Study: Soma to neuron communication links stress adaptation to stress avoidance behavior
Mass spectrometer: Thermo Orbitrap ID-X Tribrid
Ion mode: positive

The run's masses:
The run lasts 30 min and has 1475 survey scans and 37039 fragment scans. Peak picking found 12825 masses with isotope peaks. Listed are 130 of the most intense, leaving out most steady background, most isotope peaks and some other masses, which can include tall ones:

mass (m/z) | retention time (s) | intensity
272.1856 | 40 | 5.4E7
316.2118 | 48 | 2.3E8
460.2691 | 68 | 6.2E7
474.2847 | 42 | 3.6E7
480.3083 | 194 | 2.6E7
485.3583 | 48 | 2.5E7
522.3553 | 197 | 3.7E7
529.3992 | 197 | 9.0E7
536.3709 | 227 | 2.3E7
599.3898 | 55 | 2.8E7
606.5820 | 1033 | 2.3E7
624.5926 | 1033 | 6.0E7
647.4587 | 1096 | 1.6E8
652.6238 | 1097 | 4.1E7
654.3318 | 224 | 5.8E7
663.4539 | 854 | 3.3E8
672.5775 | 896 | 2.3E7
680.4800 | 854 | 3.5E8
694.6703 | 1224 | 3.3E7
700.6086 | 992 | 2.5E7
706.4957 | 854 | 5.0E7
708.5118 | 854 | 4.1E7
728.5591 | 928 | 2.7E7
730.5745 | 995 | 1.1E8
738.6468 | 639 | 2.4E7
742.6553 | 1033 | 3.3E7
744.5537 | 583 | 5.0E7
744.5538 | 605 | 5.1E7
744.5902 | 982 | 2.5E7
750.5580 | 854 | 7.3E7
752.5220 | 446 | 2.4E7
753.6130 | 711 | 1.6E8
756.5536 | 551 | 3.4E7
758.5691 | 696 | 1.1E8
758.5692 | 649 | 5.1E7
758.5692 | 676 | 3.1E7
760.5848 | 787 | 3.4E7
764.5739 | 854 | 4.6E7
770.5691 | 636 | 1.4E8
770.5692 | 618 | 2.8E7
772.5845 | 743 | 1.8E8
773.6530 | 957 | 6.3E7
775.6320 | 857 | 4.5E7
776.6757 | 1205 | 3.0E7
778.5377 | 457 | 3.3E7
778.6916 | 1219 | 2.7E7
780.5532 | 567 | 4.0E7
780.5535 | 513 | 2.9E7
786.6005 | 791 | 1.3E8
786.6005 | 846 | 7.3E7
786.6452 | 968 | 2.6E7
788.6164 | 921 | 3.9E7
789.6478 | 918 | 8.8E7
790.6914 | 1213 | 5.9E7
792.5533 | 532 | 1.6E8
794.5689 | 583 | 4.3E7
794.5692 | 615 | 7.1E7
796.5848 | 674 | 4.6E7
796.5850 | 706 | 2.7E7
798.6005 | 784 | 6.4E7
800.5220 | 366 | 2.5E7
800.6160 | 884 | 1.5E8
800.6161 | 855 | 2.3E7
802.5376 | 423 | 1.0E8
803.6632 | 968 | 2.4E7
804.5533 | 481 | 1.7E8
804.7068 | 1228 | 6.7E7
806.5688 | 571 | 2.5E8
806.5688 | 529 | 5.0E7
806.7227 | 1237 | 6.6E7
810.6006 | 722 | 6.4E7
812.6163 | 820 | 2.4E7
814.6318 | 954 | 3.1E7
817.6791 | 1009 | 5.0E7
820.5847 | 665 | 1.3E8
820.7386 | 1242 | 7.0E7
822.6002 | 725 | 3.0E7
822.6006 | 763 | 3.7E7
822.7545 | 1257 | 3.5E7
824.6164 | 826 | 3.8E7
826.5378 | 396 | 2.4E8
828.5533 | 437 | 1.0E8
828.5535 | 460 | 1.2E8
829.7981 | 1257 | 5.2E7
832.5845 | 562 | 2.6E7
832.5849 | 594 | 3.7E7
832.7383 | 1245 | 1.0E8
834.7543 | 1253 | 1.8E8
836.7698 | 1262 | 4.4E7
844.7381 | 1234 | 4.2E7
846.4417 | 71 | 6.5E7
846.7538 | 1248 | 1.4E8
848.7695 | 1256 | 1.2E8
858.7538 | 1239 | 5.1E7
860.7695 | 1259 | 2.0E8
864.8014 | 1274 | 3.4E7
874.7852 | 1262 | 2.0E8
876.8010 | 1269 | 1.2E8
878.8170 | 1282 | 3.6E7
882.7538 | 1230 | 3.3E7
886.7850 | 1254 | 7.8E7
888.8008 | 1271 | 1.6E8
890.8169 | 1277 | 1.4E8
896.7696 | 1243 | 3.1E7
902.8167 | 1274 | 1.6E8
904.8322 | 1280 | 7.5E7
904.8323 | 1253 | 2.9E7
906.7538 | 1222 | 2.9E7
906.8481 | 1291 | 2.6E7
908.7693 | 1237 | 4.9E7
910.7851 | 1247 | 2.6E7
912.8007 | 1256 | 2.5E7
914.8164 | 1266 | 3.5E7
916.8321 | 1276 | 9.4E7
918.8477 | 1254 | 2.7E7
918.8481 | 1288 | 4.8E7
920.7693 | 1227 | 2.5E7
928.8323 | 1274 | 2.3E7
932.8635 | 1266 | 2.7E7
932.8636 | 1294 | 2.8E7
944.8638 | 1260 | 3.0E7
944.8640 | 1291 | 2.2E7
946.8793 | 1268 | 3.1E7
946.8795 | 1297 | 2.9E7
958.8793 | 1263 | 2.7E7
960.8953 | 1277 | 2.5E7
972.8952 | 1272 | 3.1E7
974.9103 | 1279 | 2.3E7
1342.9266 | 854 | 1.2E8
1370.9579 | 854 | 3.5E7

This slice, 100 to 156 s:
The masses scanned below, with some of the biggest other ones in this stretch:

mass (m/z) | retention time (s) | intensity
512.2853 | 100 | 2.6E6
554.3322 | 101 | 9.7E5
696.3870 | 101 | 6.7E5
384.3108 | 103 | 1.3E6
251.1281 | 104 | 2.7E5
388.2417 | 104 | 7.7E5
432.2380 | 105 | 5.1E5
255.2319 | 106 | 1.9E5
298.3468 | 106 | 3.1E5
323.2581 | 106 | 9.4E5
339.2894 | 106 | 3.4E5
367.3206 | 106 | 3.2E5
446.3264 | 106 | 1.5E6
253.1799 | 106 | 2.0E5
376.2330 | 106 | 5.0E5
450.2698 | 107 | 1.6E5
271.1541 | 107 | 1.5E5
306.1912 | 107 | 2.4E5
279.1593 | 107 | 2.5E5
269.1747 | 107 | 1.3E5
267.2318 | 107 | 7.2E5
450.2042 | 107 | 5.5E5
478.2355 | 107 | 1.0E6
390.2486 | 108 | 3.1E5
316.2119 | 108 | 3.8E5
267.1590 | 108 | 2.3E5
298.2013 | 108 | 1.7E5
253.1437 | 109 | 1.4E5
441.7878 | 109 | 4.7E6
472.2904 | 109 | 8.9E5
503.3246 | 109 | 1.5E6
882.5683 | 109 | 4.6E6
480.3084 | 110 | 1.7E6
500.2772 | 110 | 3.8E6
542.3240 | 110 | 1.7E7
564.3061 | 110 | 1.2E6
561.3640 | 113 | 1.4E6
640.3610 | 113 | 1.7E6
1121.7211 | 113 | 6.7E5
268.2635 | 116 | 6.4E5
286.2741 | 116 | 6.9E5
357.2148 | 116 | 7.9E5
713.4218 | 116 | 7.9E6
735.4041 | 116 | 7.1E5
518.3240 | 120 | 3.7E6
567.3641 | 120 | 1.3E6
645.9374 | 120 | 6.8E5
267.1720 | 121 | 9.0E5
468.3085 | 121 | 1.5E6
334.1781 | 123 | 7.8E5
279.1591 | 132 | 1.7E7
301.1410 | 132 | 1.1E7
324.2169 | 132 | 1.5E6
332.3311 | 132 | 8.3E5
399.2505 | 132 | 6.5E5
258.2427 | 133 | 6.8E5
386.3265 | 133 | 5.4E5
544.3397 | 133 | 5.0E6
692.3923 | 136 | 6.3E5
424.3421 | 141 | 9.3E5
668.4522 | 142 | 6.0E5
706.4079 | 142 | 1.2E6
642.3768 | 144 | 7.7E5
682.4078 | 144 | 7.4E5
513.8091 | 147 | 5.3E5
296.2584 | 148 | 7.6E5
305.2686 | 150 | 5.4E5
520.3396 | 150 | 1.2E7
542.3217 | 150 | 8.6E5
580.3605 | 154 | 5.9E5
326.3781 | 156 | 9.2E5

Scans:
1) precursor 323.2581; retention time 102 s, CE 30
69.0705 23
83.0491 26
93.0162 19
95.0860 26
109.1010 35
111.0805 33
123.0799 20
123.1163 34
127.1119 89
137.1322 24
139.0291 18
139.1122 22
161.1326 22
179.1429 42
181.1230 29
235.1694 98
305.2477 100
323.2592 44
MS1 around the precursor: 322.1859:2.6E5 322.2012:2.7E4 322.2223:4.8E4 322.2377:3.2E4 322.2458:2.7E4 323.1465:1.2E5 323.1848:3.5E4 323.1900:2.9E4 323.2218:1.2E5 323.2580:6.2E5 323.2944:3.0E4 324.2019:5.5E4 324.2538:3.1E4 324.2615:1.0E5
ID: The ion is C20H35O3+.
Peak assignments: 69.0705 C5H9+ | 83.0491 C5H7O+ | 95.0860 C7H11+ | 109.1010 C8H13+ | 111.0805 C7H11O+ | 123.0799 C8H11O+ | 123.1163 C9H15+ | 127.1119 C8H15O+ | 137.1322 C10H17+ | 139.1122 C9H15O+ | 161.1326 C12H17+ | 179.1429 C12H19O+ | 235.1694 C15H23O2+ (loss of C5H12O) | 305.2477 C20H33O2+ (loss of H2O) | 323.2592 precursor

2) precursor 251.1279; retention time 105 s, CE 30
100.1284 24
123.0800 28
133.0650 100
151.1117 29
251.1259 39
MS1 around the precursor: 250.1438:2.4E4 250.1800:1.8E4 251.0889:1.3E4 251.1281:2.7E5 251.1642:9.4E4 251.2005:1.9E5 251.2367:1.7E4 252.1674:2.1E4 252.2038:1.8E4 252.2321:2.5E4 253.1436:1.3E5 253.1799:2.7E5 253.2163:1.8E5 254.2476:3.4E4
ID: The ion is C14H19O4+.
Peak assignments: 123.0800 C8H11O+ | 133.0650 C9H9O+ | 151.1117 C10H15O+ | 251.1259 precursor

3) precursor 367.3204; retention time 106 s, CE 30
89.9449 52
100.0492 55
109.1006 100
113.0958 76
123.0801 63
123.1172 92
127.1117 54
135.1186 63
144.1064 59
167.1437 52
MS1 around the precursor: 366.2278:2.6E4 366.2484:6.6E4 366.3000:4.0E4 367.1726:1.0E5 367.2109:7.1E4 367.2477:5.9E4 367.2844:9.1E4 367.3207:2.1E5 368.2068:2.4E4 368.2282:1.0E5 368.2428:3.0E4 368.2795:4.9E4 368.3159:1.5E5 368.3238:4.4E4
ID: Ion formula probably C23H43O3+. This scan alone may not settle the call. The spectrum may be mixed.
Peak assignments: 109.1006 C8H13+ | 113.0958 C7H13O+ | 123.0801 C8H11O+ | 123.1172 C9H15+ | 127.1117 C8H15O+ | 167.1437 C11H19O+

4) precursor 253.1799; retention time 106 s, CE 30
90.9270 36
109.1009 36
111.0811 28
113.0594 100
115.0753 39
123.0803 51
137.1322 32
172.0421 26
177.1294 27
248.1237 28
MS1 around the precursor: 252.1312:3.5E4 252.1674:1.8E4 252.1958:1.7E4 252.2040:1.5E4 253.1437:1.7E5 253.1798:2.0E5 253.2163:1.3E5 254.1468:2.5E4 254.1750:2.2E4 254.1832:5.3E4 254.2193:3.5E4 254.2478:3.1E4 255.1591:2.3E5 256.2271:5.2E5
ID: The ion is C15H25O3+.
Possible structures for C15H24O3 [M+H]+ (probability): 2-Hydroxyisodavanone D, C=CC1(C)CCC(C(C)C(=O)C=CC(C)(C)O)O1, p=0.22 | C=CC1(C)CCC(C(C)C2C=CC(C)(C)OO2)O1, p=0.07 | CCCCC(C=O)=CC1C(C(=O)OCC)C1(C)C, p=0.04 | other, p=0.67
Peak assignments: 109.1009 C8H13+ | 111.0811 C7H11O+ | 113.0594 C6H9O2+ | 115.0753 C6H11O2+ | 123.0803 C8H11O+ | 137.1322 C10H17+

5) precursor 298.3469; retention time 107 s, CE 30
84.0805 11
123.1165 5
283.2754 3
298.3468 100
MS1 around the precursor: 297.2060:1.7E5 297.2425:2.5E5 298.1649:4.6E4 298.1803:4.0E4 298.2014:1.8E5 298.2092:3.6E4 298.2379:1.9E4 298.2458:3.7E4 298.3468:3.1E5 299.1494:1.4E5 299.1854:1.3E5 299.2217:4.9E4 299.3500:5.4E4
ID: Ion formula probably C20H44N+. The spectrum may be mixed.

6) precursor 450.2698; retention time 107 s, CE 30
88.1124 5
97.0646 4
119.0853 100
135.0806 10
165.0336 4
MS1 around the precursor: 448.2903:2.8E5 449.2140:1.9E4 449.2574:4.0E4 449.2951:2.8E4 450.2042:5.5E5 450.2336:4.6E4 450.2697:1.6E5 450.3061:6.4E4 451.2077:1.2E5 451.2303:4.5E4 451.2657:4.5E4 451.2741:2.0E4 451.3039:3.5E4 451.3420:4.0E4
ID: Tentative formulas, best first: C21H40NO9+ 0.92. Under C21H40NO9+: peaks explained: 135.0806 C9H11O+, 119.0853 C9H11+. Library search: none. The spectrum may be mixed.

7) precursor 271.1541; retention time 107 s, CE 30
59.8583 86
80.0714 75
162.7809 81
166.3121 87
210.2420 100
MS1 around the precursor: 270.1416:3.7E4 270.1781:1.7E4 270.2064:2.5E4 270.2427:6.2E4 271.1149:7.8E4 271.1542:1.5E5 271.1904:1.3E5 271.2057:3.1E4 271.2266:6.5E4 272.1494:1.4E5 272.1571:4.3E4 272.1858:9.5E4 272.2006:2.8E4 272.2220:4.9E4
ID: Ion formula probably C14H23O5+. Another ion of the same compound would help confirm this. Much of the strong signal is not assigned to this ion. The spectrum may be mixed.

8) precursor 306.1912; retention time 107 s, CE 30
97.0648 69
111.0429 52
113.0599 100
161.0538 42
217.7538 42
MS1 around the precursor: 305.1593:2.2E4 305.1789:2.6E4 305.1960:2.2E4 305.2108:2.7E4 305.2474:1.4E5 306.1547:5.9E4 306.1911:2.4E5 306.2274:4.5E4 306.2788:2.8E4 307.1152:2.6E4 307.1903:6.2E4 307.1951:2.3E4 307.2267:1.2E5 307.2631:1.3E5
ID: The ion is C14H28NO6+. This scan alone may not settle the call.
Possible structures for C14H24O6 [M+NH4]+ (probability): triethyl pentane-1,3,5-tricarboxylate, CCOC(=O)CCC(CCC(=O)OCC)C(=O)OCC, p=0.08 | triethyl 1,2-dimethylpropane-1,1,3-tricarboxylate, CCOC(=O)CC(C)C(C)(C(=O)OCC)C(=O)OCC, p=0.03 | other, p=0.89
Peak assignments: 97.0648 C6H9O+ | 111.0429 C6H7O2+ | 113.0599 C6H9O2+

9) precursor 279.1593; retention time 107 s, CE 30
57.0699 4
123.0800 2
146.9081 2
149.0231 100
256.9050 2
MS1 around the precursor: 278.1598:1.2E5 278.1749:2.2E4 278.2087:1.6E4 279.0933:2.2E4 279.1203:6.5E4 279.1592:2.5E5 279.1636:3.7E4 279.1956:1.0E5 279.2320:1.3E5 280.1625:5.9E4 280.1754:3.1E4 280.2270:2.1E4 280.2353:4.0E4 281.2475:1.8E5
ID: [M+H]+ of C16H22O4; a weak lead is Dibutyl phthalate, CCCCOC(=O)c1ccccc1C(=O)OCCCC or something close to it. The spectrum may be mixed.
Peak assignments: 57.0699 C4H9+ | 149.0231 C8H5O3+

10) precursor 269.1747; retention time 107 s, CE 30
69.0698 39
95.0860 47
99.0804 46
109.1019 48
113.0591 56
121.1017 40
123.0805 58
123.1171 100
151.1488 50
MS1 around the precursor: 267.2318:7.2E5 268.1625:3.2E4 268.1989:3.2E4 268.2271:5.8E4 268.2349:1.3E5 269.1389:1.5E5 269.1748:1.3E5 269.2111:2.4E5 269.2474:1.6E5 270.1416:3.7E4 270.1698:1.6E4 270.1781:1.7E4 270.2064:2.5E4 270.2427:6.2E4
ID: The ion is C15H25O4+.
Peak assignments: 69.0698 C5H9+ | 95.0860 C7H11+ | 99.0804 C6H11O+ | 109.1019 C8H13+ | 113.0591 C6H9O2+ | 121.1017 C9H13+ | 123.0805 C8H11O+ | 123.1171 C9H15+ | 151.1488 C11H19+

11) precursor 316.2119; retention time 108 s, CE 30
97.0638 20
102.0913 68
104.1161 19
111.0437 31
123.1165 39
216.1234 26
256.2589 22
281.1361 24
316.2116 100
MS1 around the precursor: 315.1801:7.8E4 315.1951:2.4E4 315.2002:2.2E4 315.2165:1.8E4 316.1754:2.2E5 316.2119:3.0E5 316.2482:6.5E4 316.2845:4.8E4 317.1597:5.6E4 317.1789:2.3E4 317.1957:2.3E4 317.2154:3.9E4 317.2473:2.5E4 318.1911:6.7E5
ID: Ion formula probably C16H30NO5+. The spectrum may be mixed.
Possible structures for C16H29NO5 [M+H]+ (probability): COC(=O)CCC(=O)OCCN1C(C)(C)CC(O)CC1(C)C, p=0.43 | other, p=0.57
Peak assignments: 97.0638 C6H9O+ | 102.0913 C5H12NO+ | 111.0437 C6H7O2+ | 123.1165 C9H15+ | 216.1234 C10H18NO4+ | 316.2116 precursor

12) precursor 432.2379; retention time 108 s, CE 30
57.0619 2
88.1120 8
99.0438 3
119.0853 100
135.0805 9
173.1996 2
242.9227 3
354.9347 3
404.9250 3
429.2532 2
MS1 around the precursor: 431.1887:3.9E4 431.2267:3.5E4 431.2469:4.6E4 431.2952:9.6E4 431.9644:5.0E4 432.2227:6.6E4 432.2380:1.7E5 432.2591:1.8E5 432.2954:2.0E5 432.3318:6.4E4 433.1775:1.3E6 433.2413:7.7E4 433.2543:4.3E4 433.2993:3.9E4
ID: The ion is C24H34NO6+. This scan alone may not settle the call. The spectrum may be mixed.
Peak assignments: 88.1120 C5H14N+ | 119.0853 C9H11+ | 135.0805 C9H11O+

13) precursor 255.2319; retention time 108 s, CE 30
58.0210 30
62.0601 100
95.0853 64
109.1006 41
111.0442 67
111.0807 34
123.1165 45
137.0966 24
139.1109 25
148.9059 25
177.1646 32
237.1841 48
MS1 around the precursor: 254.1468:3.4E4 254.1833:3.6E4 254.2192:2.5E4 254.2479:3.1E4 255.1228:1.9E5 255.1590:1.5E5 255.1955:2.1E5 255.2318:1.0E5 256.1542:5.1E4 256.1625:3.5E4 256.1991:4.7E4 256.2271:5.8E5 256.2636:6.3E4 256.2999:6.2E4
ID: The ion is C16H31O2+. The spectrum may be mixed.

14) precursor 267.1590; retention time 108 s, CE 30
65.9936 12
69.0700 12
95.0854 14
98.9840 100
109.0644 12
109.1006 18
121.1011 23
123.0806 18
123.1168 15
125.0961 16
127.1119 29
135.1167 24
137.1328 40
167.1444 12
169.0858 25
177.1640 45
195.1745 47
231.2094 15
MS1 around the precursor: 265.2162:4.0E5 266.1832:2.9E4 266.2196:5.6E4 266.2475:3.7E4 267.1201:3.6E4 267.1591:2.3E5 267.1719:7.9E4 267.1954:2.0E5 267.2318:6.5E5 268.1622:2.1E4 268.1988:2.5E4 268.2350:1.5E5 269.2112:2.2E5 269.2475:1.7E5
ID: The ion is C15H23O4+. The spectrum may be mixed.
Peak assignments: 69.0700 C5H9+ | 95.0854 C7H11+ | 109.0644 C7H9O+ | 109.1006 C8H13+ | 121.1011 C9H13+ | 123.0806 C8H11O+ | 123.1168 C9H15+ | 125.0961 C8H13O+ | 127.1119 C8H15O+ | 135.1167 C10H15+ | 137.1328 C10H17+ | 169.0858 C9H13O3+ (loss of C6H10O) | 177.1640 C13H21+ (loss of C2H2O4) | 195.1745 C13H23O+ (loss of C2O3)

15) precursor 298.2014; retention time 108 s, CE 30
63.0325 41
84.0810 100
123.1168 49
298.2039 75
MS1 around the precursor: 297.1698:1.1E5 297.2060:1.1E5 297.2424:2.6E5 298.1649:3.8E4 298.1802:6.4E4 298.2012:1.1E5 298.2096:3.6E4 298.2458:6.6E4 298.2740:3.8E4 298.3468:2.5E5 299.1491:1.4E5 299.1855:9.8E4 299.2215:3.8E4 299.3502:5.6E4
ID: Ion formula probably C16H28NO4+. The spectrum may be mixed.
Peak assignments: 84.0810 C5H10N+ | 123.1168 C9H15+ | 298.2039 precursor

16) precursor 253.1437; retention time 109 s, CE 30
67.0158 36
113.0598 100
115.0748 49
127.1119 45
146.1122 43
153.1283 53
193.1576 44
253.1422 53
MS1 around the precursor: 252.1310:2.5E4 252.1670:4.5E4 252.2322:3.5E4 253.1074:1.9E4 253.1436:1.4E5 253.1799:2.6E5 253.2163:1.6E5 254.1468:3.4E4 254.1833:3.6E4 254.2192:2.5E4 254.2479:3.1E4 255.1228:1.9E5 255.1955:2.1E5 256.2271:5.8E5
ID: Ion formula probably C14H21O4+. This scan alone may not settle the call. The spectrum may be mixed.
Possible structures for C14H20O4 [M+H]+ (probability): Hitoyol A, CC1=CC(=O)C2(O)C3(C)CC(O)(CC3(C)C)C12O, p=0.08 | CCC(C)C(=O)OC1C2CC3C1OC(=O)C3(C)C2, p=0.03 | other, p=0.89
Peak assignments: 113.0598 C6H9O2+ | 115.0748 C6H11O2+ | 127.1119 C8H15O+ | 253.1422 precursor

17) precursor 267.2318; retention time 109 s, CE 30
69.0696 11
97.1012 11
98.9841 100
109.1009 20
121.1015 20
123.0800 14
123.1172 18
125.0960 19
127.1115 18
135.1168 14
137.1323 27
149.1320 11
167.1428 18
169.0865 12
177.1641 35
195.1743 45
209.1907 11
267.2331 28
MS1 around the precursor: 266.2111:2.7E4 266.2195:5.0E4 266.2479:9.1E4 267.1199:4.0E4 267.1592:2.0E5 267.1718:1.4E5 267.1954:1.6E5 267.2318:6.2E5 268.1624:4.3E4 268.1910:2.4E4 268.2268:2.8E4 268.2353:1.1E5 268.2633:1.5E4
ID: The ion is C17H31O2+.
Peak assignments: 69.0696 C5H9+ | 97.1012 C7H13+ | 109.1009 C8H13+ | 121.1015 C9H13+ | 123.0800 C8H11O+ | 123.1172 C9H15+ | 125.0960 C8H13O+ | 127.1115 C8H15O+ | 135.1168 C10H15+ | 137.1323 C10H17+ | 149.1320 C11H17+ | 167.1428 C11H19O+ | 177.1641 C13H21+ (loss of C4H10O2) | 195.1743 C13H23O+ (loss of C4H8O) | 267.2331 precursor

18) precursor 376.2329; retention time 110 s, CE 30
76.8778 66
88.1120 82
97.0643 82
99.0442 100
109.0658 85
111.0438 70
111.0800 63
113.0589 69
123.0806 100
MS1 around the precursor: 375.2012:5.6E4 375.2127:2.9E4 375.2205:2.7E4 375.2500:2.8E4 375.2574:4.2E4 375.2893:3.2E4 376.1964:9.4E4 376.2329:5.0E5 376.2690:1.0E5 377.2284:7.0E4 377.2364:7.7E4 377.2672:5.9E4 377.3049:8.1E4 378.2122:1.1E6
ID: Ion formula probably C18H34NO7+. This scan alone may not settle the call.
Peak assignments: 97.0643 C6H9O+ | 99.0442 C5H7O2+ | 111.0438 C6H7O2+ | 111.0800 C7H11O+ | 113.0589 C6H9O2+ | 123.0806 C8H11O+

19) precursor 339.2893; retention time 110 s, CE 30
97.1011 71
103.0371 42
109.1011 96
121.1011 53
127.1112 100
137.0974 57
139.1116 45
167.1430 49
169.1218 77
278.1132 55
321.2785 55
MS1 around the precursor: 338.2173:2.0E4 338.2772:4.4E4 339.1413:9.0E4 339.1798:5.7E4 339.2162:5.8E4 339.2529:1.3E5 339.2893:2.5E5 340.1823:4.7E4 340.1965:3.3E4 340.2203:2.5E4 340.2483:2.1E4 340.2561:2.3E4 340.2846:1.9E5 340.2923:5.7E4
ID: Ion formula probably C21H39O3+. May be an in-source fragment. The spectrum may be mixed.
Peak assignments: 97.1011 C7H13+ | 109.1011 C8H13+ | 121.1011 C9H13+ | 127.1112 C8H15O+ | 139.1116 C9H15O+ | 167.1430 C11H19O+ | 169.1218 C10H17O2+ | 321.2785 C21H37O2+ (loss of H2O)

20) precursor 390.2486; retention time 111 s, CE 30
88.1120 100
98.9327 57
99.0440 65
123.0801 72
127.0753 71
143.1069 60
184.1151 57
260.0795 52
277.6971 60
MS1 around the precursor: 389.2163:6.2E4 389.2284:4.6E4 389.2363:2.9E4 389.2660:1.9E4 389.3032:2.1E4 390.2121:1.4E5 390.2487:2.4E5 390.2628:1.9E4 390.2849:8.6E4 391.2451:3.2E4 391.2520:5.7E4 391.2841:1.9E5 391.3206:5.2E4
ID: Ion formula probably C19H36NO7+. This scan alone may not settle the call. The spectrum may be mixed.
Peak assignments: 88.1120 C5H14N+ | 99.0440 C5H7O2+ | 123.0801 C8H11O+ | 127.0753 C7H11O2+ | 143.1069 C8H15O2+

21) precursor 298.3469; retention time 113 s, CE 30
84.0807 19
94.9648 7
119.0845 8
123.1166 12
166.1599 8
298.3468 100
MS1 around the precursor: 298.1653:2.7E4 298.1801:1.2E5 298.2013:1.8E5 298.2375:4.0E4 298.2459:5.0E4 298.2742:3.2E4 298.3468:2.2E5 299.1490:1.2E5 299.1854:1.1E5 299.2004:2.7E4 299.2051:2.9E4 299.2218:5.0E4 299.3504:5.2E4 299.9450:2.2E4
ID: Ion formula probably C20H44N+. This scan alone may not settle the call. The spectrum may be mixed.

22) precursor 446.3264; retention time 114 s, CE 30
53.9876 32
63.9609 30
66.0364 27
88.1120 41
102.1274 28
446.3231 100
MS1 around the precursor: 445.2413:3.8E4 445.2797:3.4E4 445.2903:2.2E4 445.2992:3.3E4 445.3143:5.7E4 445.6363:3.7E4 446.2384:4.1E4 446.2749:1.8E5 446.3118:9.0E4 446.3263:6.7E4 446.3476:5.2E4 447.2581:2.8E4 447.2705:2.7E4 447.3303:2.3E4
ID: Ion formula probably C27H44NO4+. This scan alone may not settle the call. The spectrum may be mixed.

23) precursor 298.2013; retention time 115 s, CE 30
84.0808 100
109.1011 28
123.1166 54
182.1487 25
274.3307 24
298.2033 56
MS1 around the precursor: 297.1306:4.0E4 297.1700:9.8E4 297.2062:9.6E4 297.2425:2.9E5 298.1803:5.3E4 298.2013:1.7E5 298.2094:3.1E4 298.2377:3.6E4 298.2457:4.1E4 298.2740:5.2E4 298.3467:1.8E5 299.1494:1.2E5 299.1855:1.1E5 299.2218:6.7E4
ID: Ion formula probably C16H28NO4+. The spectrum may be mixed.
Peak assignments: 84.0808 C5H10N+ | 109.1011 C8H13+ | 123.1166 C9H15+ | 298.2033 precursor

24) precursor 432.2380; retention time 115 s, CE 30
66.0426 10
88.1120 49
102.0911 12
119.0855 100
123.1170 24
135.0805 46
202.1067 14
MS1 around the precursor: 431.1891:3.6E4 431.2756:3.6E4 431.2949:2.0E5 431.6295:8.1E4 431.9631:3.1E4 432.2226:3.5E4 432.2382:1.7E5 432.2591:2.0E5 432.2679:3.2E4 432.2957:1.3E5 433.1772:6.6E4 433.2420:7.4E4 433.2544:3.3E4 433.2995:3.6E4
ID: Ion formula probably C24H34NO6+. The spectrum may be mixed.
Peak assignments: 88.1120 C5H14N+ | 102.0911 C5H12NO+ | 119.0855 C9H11+ | 123.1170 C9H15+ | 135.0805 C9H11O+ | 202.1067 C9H16NO4+

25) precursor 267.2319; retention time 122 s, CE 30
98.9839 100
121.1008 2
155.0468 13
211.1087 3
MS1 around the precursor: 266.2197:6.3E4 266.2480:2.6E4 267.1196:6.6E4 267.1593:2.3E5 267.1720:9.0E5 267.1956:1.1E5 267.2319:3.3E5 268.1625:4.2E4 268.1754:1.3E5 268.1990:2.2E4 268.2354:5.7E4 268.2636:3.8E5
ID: Ion formula probably C17H31O2+. This scan alone may not settle the call. Much of the strong signal is not assigned to this ion. The spectrum may be mixed.

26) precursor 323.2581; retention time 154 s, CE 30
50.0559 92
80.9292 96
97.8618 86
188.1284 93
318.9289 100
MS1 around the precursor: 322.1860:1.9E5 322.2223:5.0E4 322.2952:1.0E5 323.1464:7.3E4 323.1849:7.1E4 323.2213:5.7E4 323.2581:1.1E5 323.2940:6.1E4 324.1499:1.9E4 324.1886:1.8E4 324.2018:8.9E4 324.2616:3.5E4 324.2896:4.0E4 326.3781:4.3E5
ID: The ion is C20H35O3+. This scan alone may not settle the call. Much of the strong signal is not assigned to this ion. The spectrum may be mixed.

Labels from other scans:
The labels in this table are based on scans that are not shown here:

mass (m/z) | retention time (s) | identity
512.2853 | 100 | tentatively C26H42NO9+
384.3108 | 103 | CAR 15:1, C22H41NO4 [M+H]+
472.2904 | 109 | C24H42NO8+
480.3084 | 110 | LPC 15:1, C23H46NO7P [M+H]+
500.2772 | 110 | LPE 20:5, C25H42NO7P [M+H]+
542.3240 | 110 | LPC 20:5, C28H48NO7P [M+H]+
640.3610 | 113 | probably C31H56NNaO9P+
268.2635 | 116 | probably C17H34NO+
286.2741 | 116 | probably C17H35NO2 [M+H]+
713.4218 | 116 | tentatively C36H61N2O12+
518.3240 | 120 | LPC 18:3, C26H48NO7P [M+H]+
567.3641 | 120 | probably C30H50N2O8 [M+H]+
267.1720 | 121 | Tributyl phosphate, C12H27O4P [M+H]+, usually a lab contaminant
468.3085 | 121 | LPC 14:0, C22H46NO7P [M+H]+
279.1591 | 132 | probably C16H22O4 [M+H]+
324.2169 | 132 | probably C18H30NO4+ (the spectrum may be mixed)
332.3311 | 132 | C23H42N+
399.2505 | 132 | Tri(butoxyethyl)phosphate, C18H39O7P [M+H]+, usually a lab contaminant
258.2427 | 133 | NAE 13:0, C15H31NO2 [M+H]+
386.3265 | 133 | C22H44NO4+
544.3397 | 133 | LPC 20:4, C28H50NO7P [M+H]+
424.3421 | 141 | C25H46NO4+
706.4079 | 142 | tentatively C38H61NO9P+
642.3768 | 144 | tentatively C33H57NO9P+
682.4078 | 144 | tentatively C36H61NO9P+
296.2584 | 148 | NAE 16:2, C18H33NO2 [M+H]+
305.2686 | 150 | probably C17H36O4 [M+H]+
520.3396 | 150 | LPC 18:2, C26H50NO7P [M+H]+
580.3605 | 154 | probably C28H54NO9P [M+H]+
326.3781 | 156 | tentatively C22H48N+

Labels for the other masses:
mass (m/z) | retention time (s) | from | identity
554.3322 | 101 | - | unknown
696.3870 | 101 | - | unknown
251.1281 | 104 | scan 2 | C14H19O4+
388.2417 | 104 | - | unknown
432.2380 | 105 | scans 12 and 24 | probably C24H34NO6+ (the spectrum may be mixed)
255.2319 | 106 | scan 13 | probably C16H31O2+ (the spectrum may be mixed)
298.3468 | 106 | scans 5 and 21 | tentatively C20H44N+ (the spectrum may be mixed)
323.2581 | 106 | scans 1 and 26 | C20H35O3+
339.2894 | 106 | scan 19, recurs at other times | tentatively C21H39O3+ (the spectrum may be mixed) (perhaps background, or a peak's tail)
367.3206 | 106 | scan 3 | tentatively C23H43O3+ (the spectrum may be mixed)
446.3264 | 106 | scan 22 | tentatively C27H44NO4+ (the spectrum may be mixed)
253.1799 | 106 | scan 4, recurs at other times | C15H25O3+ (perhaps background, or a peak's tail)
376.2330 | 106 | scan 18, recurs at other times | tentatively C18H34NO7+ (perhaps background, or a peak's tail)
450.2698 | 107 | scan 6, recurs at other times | unknown (perhaps background, or a peak's tail)
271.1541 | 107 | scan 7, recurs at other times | tentatively C14H23O5+ (the spectrum may be mixed) (perhaps background, or a peak's tail)
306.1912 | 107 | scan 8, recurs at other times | probably C14H28NO6+ (perhaps background, or a peak's tail)
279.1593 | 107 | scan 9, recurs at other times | tentatively Dibutyl phthalate or an isomer, C16H22O4 [M+H]+ (the spectrum may be mixed), usually a lab contaminant (perhaps background, or a peak's tail)
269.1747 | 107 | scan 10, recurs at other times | C15H25O4+ (perhaps background, or a peak's tail)
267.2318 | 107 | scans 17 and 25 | C17H31O2+
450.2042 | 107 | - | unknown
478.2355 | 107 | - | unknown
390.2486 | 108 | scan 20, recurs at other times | tentatively C19H36NO7+ (the spectrum may be mixed) (perhaps background, or a peak's tail)
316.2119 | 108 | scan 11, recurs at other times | tentatively C16H30NO5+ (the spectrum may be mixed) (perhaps background, or a peak's tail)
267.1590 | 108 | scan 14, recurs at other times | C15H23O4+ (the spectrum may be mixed) (perhaps background, or a peak's tail)
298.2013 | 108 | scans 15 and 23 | tentatively C16H28NO4+ (the spectrum may be mixed)
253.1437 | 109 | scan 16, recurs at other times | tentatively C14H21O4+ (the spectrum may be mixed) (perhaps background, or a peak's tail)
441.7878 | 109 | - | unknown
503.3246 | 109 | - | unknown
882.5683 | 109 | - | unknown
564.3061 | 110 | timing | probably [M+Na]+ of the molecule that gives 542.3240 (LPC 20:5)
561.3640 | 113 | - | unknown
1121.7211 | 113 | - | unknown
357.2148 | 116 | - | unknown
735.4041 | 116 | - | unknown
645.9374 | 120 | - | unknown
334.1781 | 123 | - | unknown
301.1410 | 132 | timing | probably [M+Na]+ of the molecule that gives 279.1591 (C16H22O4)
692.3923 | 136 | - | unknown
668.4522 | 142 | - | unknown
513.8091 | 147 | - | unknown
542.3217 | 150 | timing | probably [M+Na]+ of the molecule that gives 520.3396 (LPC 18:2)

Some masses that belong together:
- At 110 s, 2 masses probably come from one molecule, LPC 20:5 (C28H48NO7P): 542.3240 [M+H]+ and 564.3061 [M+Na]+.
- At 132 s, 2 masses probably come from one molecule, C16H22O4: 279.1591 [M+H]+ and 301.1410 [M+Na]+.
- At 150 s, 2 masses probably come from one molecule, LPC 18:2 (C26H50NO7P): 520.3396 [M+H]+ and 542.3217 [M+Na]+.